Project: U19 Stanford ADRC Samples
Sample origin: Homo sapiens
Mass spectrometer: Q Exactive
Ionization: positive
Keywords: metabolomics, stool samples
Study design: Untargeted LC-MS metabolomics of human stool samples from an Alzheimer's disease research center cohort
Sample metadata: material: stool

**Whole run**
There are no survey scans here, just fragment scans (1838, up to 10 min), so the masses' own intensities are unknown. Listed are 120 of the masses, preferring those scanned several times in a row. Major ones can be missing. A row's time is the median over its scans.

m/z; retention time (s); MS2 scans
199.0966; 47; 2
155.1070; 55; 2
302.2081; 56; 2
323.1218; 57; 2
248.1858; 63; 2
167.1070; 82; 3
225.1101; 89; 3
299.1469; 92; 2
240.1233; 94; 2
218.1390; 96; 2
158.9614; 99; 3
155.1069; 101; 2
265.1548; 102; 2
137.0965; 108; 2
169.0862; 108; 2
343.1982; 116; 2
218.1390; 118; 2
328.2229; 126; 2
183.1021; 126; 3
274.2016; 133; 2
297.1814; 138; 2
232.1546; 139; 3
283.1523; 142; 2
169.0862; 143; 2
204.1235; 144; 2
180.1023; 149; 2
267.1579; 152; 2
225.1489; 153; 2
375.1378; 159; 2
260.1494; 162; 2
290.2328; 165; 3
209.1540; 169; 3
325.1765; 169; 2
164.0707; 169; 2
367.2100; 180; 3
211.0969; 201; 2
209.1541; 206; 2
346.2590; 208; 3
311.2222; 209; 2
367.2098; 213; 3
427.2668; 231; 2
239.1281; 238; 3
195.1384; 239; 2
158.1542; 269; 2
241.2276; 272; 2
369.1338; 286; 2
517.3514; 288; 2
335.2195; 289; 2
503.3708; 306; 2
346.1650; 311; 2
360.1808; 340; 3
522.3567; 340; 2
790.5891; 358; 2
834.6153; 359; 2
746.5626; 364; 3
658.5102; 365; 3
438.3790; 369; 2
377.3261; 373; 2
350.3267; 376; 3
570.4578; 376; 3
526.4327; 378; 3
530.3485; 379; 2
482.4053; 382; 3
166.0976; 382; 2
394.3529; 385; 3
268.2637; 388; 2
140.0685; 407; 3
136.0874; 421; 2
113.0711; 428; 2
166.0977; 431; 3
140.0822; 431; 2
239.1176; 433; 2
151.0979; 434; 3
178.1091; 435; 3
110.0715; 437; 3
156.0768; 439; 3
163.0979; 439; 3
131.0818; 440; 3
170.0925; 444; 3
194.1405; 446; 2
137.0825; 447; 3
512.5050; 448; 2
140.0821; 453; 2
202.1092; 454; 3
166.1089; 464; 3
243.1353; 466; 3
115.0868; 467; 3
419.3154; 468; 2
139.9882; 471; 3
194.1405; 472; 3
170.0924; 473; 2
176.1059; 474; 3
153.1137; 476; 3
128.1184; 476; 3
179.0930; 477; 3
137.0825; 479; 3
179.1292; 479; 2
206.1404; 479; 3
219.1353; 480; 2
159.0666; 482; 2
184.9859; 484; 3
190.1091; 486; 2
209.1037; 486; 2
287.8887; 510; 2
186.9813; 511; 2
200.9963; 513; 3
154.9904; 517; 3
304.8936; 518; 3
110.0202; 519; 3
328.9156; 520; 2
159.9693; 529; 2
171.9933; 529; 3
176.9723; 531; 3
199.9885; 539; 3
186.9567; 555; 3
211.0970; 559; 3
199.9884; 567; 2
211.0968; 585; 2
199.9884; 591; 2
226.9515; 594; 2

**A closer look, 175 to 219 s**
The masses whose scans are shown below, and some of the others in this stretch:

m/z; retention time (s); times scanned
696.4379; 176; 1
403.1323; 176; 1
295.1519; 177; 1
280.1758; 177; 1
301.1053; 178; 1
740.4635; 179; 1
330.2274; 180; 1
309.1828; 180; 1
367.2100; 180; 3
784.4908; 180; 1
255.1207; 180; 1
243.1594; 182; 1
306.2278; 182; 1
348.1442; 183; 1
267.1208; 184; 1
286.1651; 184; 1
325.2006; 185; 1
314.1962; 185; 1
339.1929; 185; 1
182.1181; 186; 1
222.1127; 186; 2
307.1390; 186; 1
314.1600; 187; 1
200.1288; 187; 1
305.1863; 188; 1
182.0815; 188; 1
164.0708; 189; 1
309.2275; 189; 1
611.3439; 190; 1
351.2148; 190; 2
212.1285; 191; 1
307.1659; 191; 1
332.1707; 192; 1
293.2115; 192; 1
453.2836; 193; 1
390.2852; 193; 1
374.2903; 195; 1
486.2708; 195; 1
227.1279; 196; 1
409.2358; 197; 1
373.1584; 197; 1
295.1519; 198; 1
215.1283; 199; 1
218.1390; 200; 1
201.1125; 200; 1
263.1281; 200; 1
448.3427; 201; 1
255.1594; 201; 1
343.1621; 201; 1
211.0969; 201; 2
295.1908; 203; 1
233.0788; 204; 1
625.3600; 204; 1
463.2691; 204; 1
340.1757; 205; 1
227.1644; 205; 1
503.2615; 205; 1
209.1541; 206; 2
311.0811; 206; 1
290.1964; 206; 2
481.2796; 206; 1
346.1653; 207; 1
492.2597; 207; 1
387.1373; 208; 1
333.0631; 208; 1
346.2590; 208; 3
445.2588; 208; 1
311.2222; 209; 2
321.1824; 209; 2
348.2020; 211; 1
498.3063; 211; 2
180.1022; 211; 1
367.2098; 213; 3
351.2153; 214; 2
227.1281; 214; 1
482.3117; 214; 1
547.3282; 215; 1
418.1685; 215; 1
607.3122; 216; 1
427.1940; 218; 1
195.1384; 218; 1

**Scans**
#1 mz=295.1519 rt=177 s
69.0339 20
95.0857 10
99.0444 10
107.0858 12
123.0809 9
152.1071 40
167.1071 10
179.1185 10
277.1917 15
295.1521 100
Ion formula C14H24NaO5+; adduct and structure open. Another ion of the same compound would help confirm this. Confidence 0.96.
Annotated peaks:
- 295.1521 C14H24NaO5+ precursor
- 167.1071 C10H15O2+
- 123.0809 C8H11O+
- 107.0858 C8H11+
- 99.0444 C5H7O2+
- 95.0857 C7H11+
- 69.0339 C4H5O+

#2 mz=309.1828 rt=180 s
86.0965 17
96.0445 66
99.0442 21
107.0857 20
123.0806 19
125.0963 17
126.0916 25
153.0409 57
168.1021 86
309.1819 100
Tentative composition C16H25N2O4+. A better scan would help confirm this. Confidence 0.71.
Annotated peaks:
- 309.1819 C16H25N2O4+ precursor
- 168.1021 C9H14NO2+
- 126.0916 C7H12NO+
- 125.0963 C8H13O+
- 123.0806 C8H11O+
- 107.0857 C8H11+
- 99.0442 C5H7O2+
- 96.0445 C5H6NO+
- 86.0965 C5H12N+

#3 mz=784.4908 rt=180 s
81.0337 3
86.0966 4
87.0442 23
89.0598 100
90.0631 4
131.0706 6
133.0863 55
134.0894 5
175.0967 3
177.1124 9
[M+NH4]+ of C34H70O18, probably HO-PEG17-OH, OCCOCCOCCOCCOCCOCCOCCOCCOCCOCCOCCOCCOCCOCCOCCOCCOCCO. Confidence 0.85. Likely class: Organooxygen compounds.
Possible structures for C34H70O18 [M+NH4]+ (probability):
- HO-PEG17-OH, OCCOCCOCCOCCOCCOCCOCCOCCOCCOCCOCCOCCOCCOCCOCCOCCOCCO, p=85%
- something else, p=15%
Annotated peaks:
- 177.1124 C8H17O4+
- 133.0863 C6H13O3+
- 131.0706 C6H11O3+
- 89.0598 C4H9O2+
- 87.0442 C4H7O2+

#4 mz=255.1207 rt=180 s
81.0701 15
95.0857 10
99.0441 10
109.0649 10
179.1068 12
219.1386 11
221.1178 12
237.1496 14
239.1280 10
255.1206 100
C11H20NaO5+; most likely C11H20O5 as [M+Na]+. No structure assigned. Confidence 0.78.
Annotated peaks:
- 255.1206 C11H20NaO5+ precursor
- 179.1068 C11H15O2+
- 109.0649 C7H9O+
- 99.0441 C5H7O2+
- 95.0857 C7H11+
- 81.0701 C6H9+

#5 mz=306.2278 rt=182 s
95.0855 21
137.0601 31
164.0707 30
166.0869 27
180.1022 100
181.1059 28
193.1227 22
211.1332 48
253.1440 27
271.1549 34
Tentative composition C15H32NO5+. The call may need more than this one scan. Confidence 0.62.
Annotated peaks:
- 211.1332 C12H19O3+
- 193.1227 C12H17O2+
- 166.0869 C9H12NO2+
- 137.0601 C8H9O2+
- 95.0855 C7H11+

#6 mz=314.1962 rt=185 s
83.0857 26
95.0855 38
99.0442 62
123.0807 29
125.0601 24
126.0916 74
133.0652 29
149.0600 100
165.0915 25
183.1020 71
Tentative composition C16H28NO5+. Confidence 0.65.
Annotated peaks:
- 183.1020 C10H15O3+
- 165.0915 C10H13O2+
- 149.0600 C9H9O2+
- 133.0652 C9H9O+
- 125.0601 C7H9O2+
- 123.0807 C8H11O+
- 99.0442 C5H7O2+
- 95.0855 C7H11+
- 83.0857 C6H11+

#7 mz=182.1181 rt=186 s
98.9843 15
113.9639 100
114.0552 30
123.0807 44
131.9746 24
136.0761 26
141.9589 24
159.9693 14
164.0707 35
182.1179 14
Tentative composition C10H16NO2+. A better scan would help confirm this. Some main peaks are unassigned, so the spectrum may be mixed.

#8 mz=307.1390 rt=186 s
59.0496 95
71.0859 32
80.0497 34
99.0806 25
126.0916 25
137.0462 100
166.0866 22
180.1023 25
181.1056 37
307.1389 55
Small ions: 137.0462 C5H5N4O+, 126.0916 C7H12NO+, 99.0806 C6H11O+, 80.0497 C5H6N+, 71.0859 C5H11+, 59.0496 C3H7O+.

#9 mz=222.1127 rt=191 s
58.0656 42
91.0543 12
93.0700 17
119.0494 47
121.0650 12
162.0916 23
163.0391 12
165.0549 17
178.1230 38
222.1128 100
Ion formula C12H16NO3+; adduct and structure open. Confidence 0.98.
Annotated peaks:
- 222.1128 C12H16NO3+ precursor
- 178.1230 C11H16NO+ (CO2 lost)
- 165.0549 C9H9O3+ (C3H7N lost)
- 163.0391 C9H7O3+ (C3H9N lost)
- 162.0916 C10H12NO+ (C2H4O2 lost)
- 121.0650 C8H9O+
- 119.0494 C8H7O+
- 93.0700 C7H9+
- 91.0543 C7H7+
- 58.0656 C3H8N+

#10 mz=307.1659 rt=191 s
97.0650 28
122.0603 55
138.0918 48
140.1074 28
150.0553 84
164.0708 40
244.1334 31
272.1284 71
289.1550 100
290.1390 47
Ion formula C16H23N2O4+; adduct and structure open. Confidence 0.98.
Annotated peaks:
- 290.1390 C16H20NO4+ (NH3 lost)
- 289.1550 C16H21N2O3+ (H2O lost)
- 272.1284 C16H18NO3+ (H2O + NH3 lost)
- 244.1334 C15H18NO2+ (CH5NO2 lost)
- 164.0708 C9H10NO2+
- 150.0553 C8H8NO2+
- 140.1074 C8H14NO+
- 138.0918 C8H12NO+
- 122.0603 C7H8NO+
- 97.0650 C6H9O+

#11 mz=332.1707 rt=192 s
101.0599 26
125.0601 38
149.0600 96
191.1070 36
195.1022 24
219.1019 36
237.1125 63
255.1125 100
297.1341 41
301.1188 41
C15H26NO7+; most likely C15H22O7 as [M+NH4]+. No structure assigned. Confidence 0.85.
Annotated peaks:
- 297.1341 C15H21O6+ (H2O + NH3 lost)
- 237.1125 C13H17O4+
- 219.1019 C13H15O3+
- 195.1022 C11H15O3+
- 191.1070 C12H15O2+
- 149.0600 C9H9O2+
- 125.0601 C7H9O2+
- 101.0599 C5H9O2+

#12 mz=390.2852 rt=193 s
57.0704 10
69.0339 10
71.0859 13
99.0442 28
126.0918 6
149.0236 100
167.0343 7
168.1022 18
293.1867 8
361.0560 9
Tentative composition C20H40NO6+. A better scan would help confirm this. Confidence 0.90.
Annotated peaks:
- 168.1022 C9H14NO2+
- 167.0343 C8H7O4+
- 149.0236 C8H5O3+
- 99.0442 C5H7O2+
- 71.0859 C5H11+
- 69.0339 C4H5O+
- 57.0704 C4H9+

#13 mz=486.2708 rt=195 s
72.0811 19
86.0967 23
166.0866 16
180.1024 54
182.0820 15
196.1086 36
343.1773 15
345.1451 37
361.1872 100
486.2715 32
Small ions: 86.0967 C5H12N+, 72.0811 C4H10N+.

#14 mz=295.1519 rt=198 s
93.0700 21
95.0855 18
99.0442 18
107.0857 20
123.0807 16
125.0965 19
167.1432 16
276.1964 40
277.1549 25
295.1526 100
Ion formula C14H24NaO5+; adduct and structure open. Another ion of the same compound would help confirm this. Confidence 0.94.
Annotated peaks:
- 295.1526 C14H24NaO5+ precursor
- 167.1432 C11H19O+
- 125.0965 C8H13O+
- 123.0807 C8H11O+
- 107.0857 C8H11+
- 99.0442 C5H7O2+
- 95.0855 C7H11+
- 93.0700 C7H9+

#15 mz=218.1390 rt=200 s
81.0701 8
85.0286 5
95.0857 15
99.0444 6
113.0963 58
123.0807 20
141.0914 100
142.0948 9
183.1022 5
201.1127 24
Ion formula C10H20NO4+; adduct and structure open. Confidence 1.00.
Annotated peaks:
- 201.1127 C10H17O4+ (NH3 lost)
- 183.1022 C10H15O3+ (H2O + NH3 lost)
- 141.0914 C8H13O2+ (C2H7NO2 lost)
- 123.0807 C8H11O+
- 113.0963 C7H13O+
- 99.0444 C5H7O2+
- 95.0857 C7H11+
- 85.0286 C4H5O2+
- 81.0701 C6H9+

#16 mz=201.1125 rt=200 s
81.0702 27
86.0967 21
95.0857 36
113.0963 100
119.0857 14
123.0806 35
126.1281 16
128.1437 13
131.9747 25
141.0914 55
Mass differences fit C2H4O2 to 141.0914. Small ions: 141.0914 C8H13O2+, 123.0806 C8H11O+, 113.0963 C7H13O+, 95.0857 C7H11+, 81.0702 C6H9+.

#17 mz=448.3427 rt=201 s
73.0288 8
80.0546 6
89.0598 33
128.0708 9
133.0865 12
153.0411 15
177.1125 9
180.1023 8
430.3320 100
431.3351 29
Tentative composition C27H46NO4+. Confidence 0.85.
Annotated peaks:
- 430.3320 C27H44NO3+ (H2O lost)
- 180.1023 C10H14NO2+
- 128.0708 C6H10NO2+
- 73.0288 C3H5O2+

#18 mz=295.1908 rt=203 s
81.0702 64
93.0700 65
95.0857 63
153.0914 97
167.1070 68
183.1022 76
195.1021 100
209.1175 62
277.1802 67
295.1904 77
Ion formula C17H27O4+; adduct and structure open. Confidence 0.99.
Annotated peaks:
- 295.1904 C17H27O4+ precursor
- 277.1802 C17H25O3+ (H2O lost)
- 209.1175 C12H17O3+ (C5H10O lost)
- 195.1021 C11H15O3+
- 183.1022 C10H15O3+
- 167.1070 C10H15O2+
- 153.0914 C9H13O2+
- 95.0857 C7H11+
- 93.0700 C7H9+
- 81.0702 C6H9+

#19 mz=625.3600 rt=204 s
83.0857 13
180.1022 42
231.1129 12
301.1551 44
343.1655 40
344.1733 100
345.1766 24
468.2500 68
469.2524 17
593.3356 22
C34H49N4O7+; most likely C34H48N4O7 as [M+H]+. No structure assigned. Confidence 0.95. Likely class: Tetrapyrroles and derivatives.
Annotated peaks:
- 593.3356 C33H45N4O6+ (CH4O lost)
- 468.2500 C26H34N3O5+
- 344.1733 C19H24N2O4+•
- 343.1655 C19H23N2O4+
- 301.1551 C17H21N2O3+
- 231.1129 C13H15N2O2+
- 180.1022 C10H14NO2+
- 83.0857 C6H11+

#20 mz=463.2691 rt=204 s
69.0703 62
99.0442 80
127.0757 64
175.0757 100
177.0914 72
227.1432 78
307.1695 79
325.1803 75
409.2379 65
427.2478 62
Tentative composition C26H39O7+. Confidence 0.89.
Annotated peaks:
- 427.2478 C26H35O5+ (2 H2O lost)
- 409.2379 C26H33O4+ (3 H2O lost)
- 227.1432 C16H19O+
- 177.0914 C11H13O2+
- 175.0757 C11H11O2+
- 127.0757 C7H11O2+
- 99.0442 C5H7O2+
- 69.0703 C5H9+

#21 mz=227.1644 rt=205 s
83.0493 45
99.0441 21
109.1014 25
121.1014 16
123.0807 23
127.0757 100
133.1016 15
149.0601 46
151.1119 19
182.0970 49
C13H23O3+; most likely C13H22O3 as [M+H]+. No structure assigned. Confidence 0.95.
Annotated peaks:
- 151.1119 C10H15O+ (C3H8O2 lost)
- 133.1016 C10H13+
- 127.0757 C7H11O2+
- 123.0807 C8H11O+
- 121.1014 C9H13+
- 109.1014 C8H13+
- 99.0441 C5H7O2+
- 83.0493 C5H7O+

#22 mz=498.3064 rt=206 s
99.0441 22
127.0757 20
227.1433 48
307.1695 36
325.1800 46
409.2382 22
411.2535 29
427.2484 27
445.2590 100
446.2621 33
C26H44NO8+; most likely C26H40O8 as [M+NH4]+. No structure assigned. Confidence 0.80.
Annotated peaks:
- 445.2590 C26H37O6+ (2 H2O + NH3 lost)
- 427.2484 C26H35O5+
- 409.2382 C26H33O4+
- 227.1433 C16H19O+
- 127.0757 C7H11O2+
- 99.0441 C5H7O2+

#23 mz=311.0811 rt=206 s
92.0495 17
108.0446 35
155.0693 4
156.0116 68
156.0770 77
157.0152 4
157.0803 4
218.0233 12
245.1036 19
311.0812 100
C12H14N4O4S, seen as [M+H]+. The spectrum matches Sulfadimethoxine, COc1cc(NS(=O)(=O)c2ccc(N)cc2)nc(OC)n1 (MSI level 2). Alternative with the same formula: Sulfadoxine (COc1ncnc(NS(=O)(=O)c2ccc(N)cc2)c1OC). (Benzenoids / Benzene and substituted derivatives).
Annotated peaks:
- 311.0812 C12H15N4O4S+ precursor
- 245.1036 C12H13N4O2+ (H2O2S lost)
- 218.0233 C6H8N3O4S+ (C6H7N lost)
- 156.0770 C6H10N3O2+
- 156.0116 C6H6NO2S+
- 108.0446 C6H6NO+
- 92.0495 C6H6N+

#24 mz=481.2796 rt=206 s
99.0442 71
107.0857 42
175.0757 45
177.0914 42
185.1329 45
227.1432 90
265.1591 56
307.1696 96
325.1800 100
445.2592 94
Appears at about the same time as scan 22, and the two masses fit one molecule, C26H40O8, as [M+NH4]+ there and [M+H]+ here. So this ion is probably C26H41O8+.
Annotated peaks:
- 445.2592 C26H37O6+ (2 H2O lost)
- 227.1432 C16H19O+
- 185.1329 C14H17+
- 177.0914 C11H13O2+
- 175.0757 C11H11O2+
- 107.0857 C8H11+
- 99.0442 C5H7O2+

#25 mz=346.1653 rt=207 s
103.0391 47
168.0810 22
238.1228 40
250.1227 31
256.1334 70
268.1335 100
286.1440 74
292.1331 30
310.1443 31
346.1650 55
C19H24NO5+; most likely C19H23NO5 as [M+H]+. No structure assigned. Confidence 0.89.
Annotated peaks:
- 346.1650 C19H24NO5+ precursor
- 310.1443 C19H20NO3+ (2 H2O lost)
- 292.1331 C19H18NO2+ (3 H2O lost)
- 286.1440 C17H20NO3+ (C2H4O2 lost)
- 268.1335 C17H18NO2+ (C2H6O3 lost)
- 256.1334 C16H18NO2+ (C3H6O3 lost)
- 250.1227 C17H16NO+
- 238.1228 C16H16NO+
- 168.0810 C12H10N+
- 103.0391 C4H7O3+

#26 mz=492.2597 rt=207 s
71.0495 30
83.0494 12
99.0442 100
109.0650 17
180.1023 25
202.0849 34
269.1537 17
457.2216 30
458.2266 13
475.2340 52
Tentative composition C26H38NO8+. Confidence 0.84.
Annotated peaks:
- 475.2340 C26H35O8+ (NH3 lost)
- 457.2216 C26H33O7+ (H2O + NH3 lost)
- 269.1537 C18H21O2+
- 180.1023 C10H14NO2+
- 109.0650 C7H9O+
- 99.0442 C5H7O2+
- 83.0494 C5H7O+
- 71.0495 C4H7O+

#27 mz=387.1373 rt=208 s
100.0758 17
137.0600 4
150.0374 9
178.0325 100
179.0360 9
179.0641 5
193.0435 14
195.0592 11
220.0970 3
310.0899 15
Tentatively COc1ccc(C2Sc3ccccc3N(CCN)C(=O)C2OC(C)=O)cc1 (C20H22N2O4S, [M+H]+). Confidence 0.66. Likely class: Benzothiazepines.
Possible structures for C20H22N2O4S [M+H]+ (probability):
- COc1ccc(C2Sc3ccccc3N(CCN)C(=O)C2OC(C)=O)cc1, p=66%
- something else, p=34%
Annotated peaks:
- 310.0899 C18H16NO2S+ (C2H7NO2 lost)
- 195.0592 C9H11N2OS+
- 193.0435 C9H9N2OS+
- 179.0641 C9H11N2S+
- 178.0325 C9H8NOS+
- 150.0374 C8H8NS+
- 100.0758 C5H10NO+

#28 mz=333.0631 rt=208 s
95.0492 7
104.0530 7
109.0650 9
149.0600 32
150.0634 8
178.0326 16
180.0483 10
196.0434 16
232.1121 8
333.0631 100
Elutes with scan 23, and together they fit one molecule, C12H14N4O4S, as [M+H]+ there and [M+Na]+ here. Tentatively Sulfadimethoxine, COc1cc(NS(=O)(=O)c2ccc(N)cc2)nc(OC)n1 (C12H14N4O4S, [M+Na]+). Confidence 0.64. Likely class: Benzene and substituted derivatives. Another ion of the same compound would help confirm this.
Annotated peaks:
- 333.0631 C12H14N4NaO4S+ precursor
- 196.0434 C9H10NO2S+
- 180.0483 C9H10NOS+
- 178.0326 C9H8NOS+
- 149.0600 C9H9O2+
- 109.0650 C7H9O+
- 104.0530 C4H10NS+
- 95.0492 C6H7O+

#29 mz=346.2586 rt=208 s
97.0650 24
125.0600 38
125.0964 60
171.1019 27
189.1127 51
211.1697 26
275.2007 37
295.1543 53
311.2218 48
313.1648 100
C18H36NO5+; most likely C18H32O5 as [M+NH4]+. No structure assigned. Confidence 0.74.
Annotated peaks:
- 311.2218 C18H31O4+ (H2O + NH3 lost)
- 275.2007 C18H27O2+
- 211.1697 C13H23O2+
- 189.1127 C9H17O4+
- 171.1019 C9H15O3+
- 125.0964 C8H13O+
- 125.0600 C7H9O2+
- 97.0650 C6H9O+

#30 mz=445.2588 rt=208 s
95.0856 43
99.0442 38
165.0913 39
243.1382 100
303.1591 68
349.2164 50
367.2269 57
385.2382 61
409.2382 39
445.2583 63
Elutes with scan 22, and together they fit one molecule, C26H40O8, as [M+NH4]+ there and [M+H-2H2O]+ here. The ion is then C26H37O6+.
Annotated peaks:
- 445.2583 C26H37O6+ precursor
- 409.2382 C26H33O4+ (2 H2O lost)
- 385.2382 C24H33O4+ (C2H4O2 lost)
- 367.2269 C24H31O3+ (C2H6O3 lost)
- 349.2164 C24H29O2+
- 303.1591 C18H23O4+
- 243.1382 C16H19O2+
- 165.0913 C10H13O2+
- 99.0442 C5H7O2+
- 95.0856 C7H11+

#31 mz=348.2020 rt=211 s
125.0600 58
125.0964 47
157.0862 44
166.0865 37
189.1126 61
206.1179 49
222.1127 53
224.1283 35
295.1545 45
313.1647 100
Ion formula C16H30NO7+; adduct and structure open. Confidence 0.93.
Annotated peaks:
- 313.1647 C16H25O6+ (H2O + NH3 lost)
- 295.1545 C16H23O5+ (2 H2O + NH3 lost)
- 189.1126 C9H17O4+
- 166.0865 C9H12NO2+
- 157.0862 C8H13O3+
- 125.0964 C8H13O+
- 125.0600 C7H9O2+

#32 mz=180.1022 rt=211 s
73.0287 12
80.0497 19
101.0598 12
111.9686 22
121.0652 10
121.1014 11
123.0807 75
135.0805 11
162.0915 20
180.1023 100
Ion formula C10H14NO2+; adduct and structure open. Confidence 1.00.
Annotated peaks:
- 180.1023 C10H14NO2+ precursor
- 162.0915 C10H12NO+ (H2O lost)
- 135.0805 C9H11O+ (CH3NO lost)
- 123.0807 C8H11O+ (C2H3NO lost)
- 121.1014 C9H13+ (CHNO2 lost)
- 121.0652 C8H9O+ (C2H5NO lost)
- 101.0598 C5H9O2+ (C5H5N lost)
- 80.0497 C5H6N+
- 73.0287 C3H5O2+

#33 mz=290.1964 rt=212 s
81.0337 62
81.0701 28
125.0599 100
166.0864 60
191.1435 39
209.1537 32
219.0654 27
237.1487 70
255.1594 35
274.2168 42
C14H28NO5+; most likely C14H24O5 as [M+NH4]+. No structure assigned. Confidence 0.95.
Annotated peaks:
- 255.1594 C14H23O4+ (H2O + NH3 lost)
- 237.1487 C14H21O3+ (2 H2O + NH3 lost)
- 209.1537 C13H21O2+
- 191.1435 C13H19O+
- 125.0599 C7H9O2+
- 81.0701 C6H9+
- 81.0337 C5H5O+

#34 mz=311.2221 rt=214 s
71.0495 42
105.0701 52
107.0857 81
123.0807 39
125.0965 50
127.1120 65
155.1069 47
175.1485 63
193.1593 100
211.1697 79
Elutes with scan 29, and the two masses fit one molecule, C18H32O5, as [M+NH4]+ there and [M+H-H2O]+ here. So this ion is probably C18H31O4+.
Annotated peaks:
- 211.1697 C13H23O2+
- 193.1593 C13H21O+
- 175.1485 C13H19+
- 155.1069 C9H15O2+
- 127.1120 C8H15O+
- 125.0965 C8H13O+
- 123.0807 C8H11O+
- 107.0857 C8H11+
- 105.0701 C8H9+
- 71.0495 C4H7O+

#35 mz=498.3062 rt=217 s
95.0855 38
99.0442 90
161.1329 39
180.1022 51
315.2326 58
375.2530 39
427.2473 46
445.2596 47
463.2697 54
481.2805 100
Ion formula C26H44NO8+; adduct and structure open. Confidence 0.99.
Annotated peaks:
- 481.2805 C26H41O8+ (NH3 lost)
- 463.2697 C26H39O7+ (H2O + NH3 lost)
- 445.2596 C26H37O6+ (2 H2O + NH3 lost)
- 427.2473 C26H35O5+
- 375.2530 C23H35O4+
- 315.2326 C21H31O2+
- 180.1022 C10H14NO2+
- 161.1329 C12H17+
- 99.0442 C5H7O2+
- 95.0855 C7H11+

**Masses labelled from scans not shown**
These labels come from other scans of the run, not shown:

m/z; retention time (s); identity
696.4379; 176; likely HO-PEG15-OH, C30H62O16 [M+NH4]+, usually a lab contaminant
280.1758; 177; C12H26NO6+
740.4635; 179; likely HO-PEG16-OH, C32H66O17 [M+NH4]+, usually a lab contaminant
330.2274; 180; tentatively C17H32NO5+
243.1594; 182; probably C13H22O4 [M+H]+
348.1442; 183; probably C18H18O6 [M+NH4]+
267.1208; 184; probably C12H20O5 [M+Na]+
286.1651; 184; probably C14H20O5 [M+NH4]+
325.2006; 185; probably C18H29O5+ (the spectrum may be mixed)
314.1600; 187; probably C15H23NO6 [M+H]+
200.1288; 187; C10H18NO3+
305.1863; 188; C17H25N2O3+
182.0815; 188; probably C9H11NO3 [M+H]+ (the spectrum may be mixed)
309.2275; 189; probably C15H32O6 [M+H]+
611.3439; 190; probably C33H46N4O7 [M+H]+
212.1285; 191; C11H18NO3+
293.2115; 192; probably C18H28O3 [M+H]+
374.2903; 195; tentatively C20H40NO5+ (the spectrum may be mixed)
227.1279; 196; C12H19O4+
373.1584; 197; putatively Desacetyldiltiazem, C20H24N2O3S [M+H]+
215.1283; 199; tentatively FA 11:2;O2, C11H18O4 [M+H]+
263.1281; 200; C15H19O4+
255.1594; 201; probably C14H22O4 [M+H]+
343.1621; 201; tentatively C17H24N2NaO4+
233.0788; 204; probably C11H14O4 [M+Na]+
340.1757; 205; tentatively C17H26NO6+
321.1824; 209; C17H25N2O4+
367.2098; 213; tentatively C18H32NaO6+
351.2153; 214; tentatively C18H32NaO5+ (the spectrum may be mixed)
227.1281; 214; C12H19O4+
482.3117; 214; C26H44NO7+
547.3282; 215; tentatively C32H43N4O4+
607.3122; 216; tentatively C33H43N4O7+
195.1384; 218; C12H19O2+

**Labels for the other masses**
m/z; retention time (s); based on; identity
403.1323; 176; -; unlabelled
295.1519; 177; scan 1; probably C14H24NaO5+
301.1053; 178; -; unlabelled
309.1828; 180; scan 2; tentatively C16H25N2O4+
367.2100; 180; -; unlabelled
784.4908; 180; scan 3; likely HO-PEG17-OH, C34H70O18 [M+NH4]+, usually a lab contaminant
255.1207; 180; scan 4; probably C11H20O5 [M+Na]+
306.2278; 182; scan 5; tentatively C15H32NO5+
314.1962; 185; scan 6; tentatively C16H28NO5+
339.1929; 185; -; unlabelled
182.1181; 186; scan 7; tentatively C10H16NO2+ (the spectrum may be mixed)
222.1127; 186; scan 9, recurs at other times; C12H16NO3+ (perhaps background, or a peak's tail)
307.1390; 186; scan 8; unlabelled
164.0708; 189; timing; probably [M+H-H2O]+ of the molecule that gives 182.0815 (C9H11NO3)
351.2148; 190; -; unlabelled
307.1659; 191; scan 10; C16H23N2O4+
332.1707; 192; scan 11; probably C15H22O7 [M+NH4]+
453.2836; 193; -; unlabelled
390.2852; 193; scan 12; tentatively C20H40NO6+
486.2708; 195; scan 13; unlabelled
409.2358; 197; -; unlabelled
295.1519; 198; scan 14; probably C14H24NaO5+
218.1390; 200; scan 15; C10H20NO4+
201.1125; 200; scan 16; unlabelled
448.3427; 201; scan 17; tentatively C27H46NO4+
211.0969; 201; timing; probably [M+H]+ of the molecule that gives 233.0788 (C11H14O4)
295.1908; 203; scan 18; C17H27O4+
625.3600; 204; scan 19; probably C34H48N4O7 [M+H]+
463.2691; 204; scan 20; tentatively C26H39O7+
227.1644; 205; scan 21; probably C13H22O3 [M+H]+
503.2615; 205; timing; probably [M+Na]+ of the molecule that gives 481.2796 (C26H40O8)
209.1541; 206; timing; probably [M+H-H2O]+ of the molecule that gives 227.1644 (C13H22O3)
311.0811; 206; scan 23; putatively Sulfadimethoxine or an isomer, C12H14N4O4S [M+H]+, often an added standard
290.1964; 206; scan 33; probably C14H24O5 [M+NH4]+
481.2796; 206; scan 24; probably C26H40O8 [M+H]+
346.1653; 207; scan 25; probably C19H23NO5 [M+H]+
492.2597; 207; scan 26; tentatively C26H38NO8+
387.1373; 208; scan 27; tentatively COc1ccc(C2Sc3ccccc3N(CCN)C(=O)C2OC(C)=O)cc1, C20H22N2O4S [M+H]+
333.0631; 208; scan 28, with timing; probably [M+Na]+ of the molecule that gives 311.0811 (putatively Sulfadimethoxine or an isomer), often an added standard
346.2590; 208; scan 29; probably C18H32O5 [M+NH4]+
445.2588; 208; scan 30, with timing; probably [M+H-2H2O]+ of the molecule that gives 481.2796 (C26H40O8)
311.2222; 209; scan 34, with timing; probably [M+H-H2O]+ of the molecule that gives 346.2590 (C18H32O5)
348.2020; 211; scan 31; C16H30NO7+
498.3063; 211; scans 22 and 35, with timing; probably [M+NH4]+ of the molecule that gives 481.2796 (C26H40O8)
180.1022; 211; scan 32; C10H14NO2+
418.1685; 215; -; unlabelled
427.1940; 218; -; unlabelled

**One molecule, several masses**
- At 188 s, 2 masses probably come from one molecule, C9H11NO3: 182.0815 [M+H]+ and 164.0708 [M+H-H2O]+.
- At 204 s, 2 masses probably come from one molecule, C11H14O4: 233.0788 [M+Na]+ and 211.0969 [M+H]+.
- At 205 s, 2 masses probably come from one molecule, C13H22O3: 227.1644 [M+H]+ and 209.1541 [M+H-H2O]+.
- At 206 s, 2 masses probably come from one molecule, putatively Sulfadimethoxine or an isomer (C12H14N4O4S), often an added standard: 311.0811 [M+H]+ and 333.0631 [M+Na]+.
- At 206 s, 4 masses probably come from one molecule, C26H40O8: 481.2796 [M+H]+, 503.2615 [M+Na]+, 498.3063 [M+NH4]+ and 445.2588 [M+H-2H2O]+.
- At 208 s, 2 masses probably come from one molecule, C18H32O5: 346.2590 [M+NH4]+ and 311.2222 [M+H-H2O]+.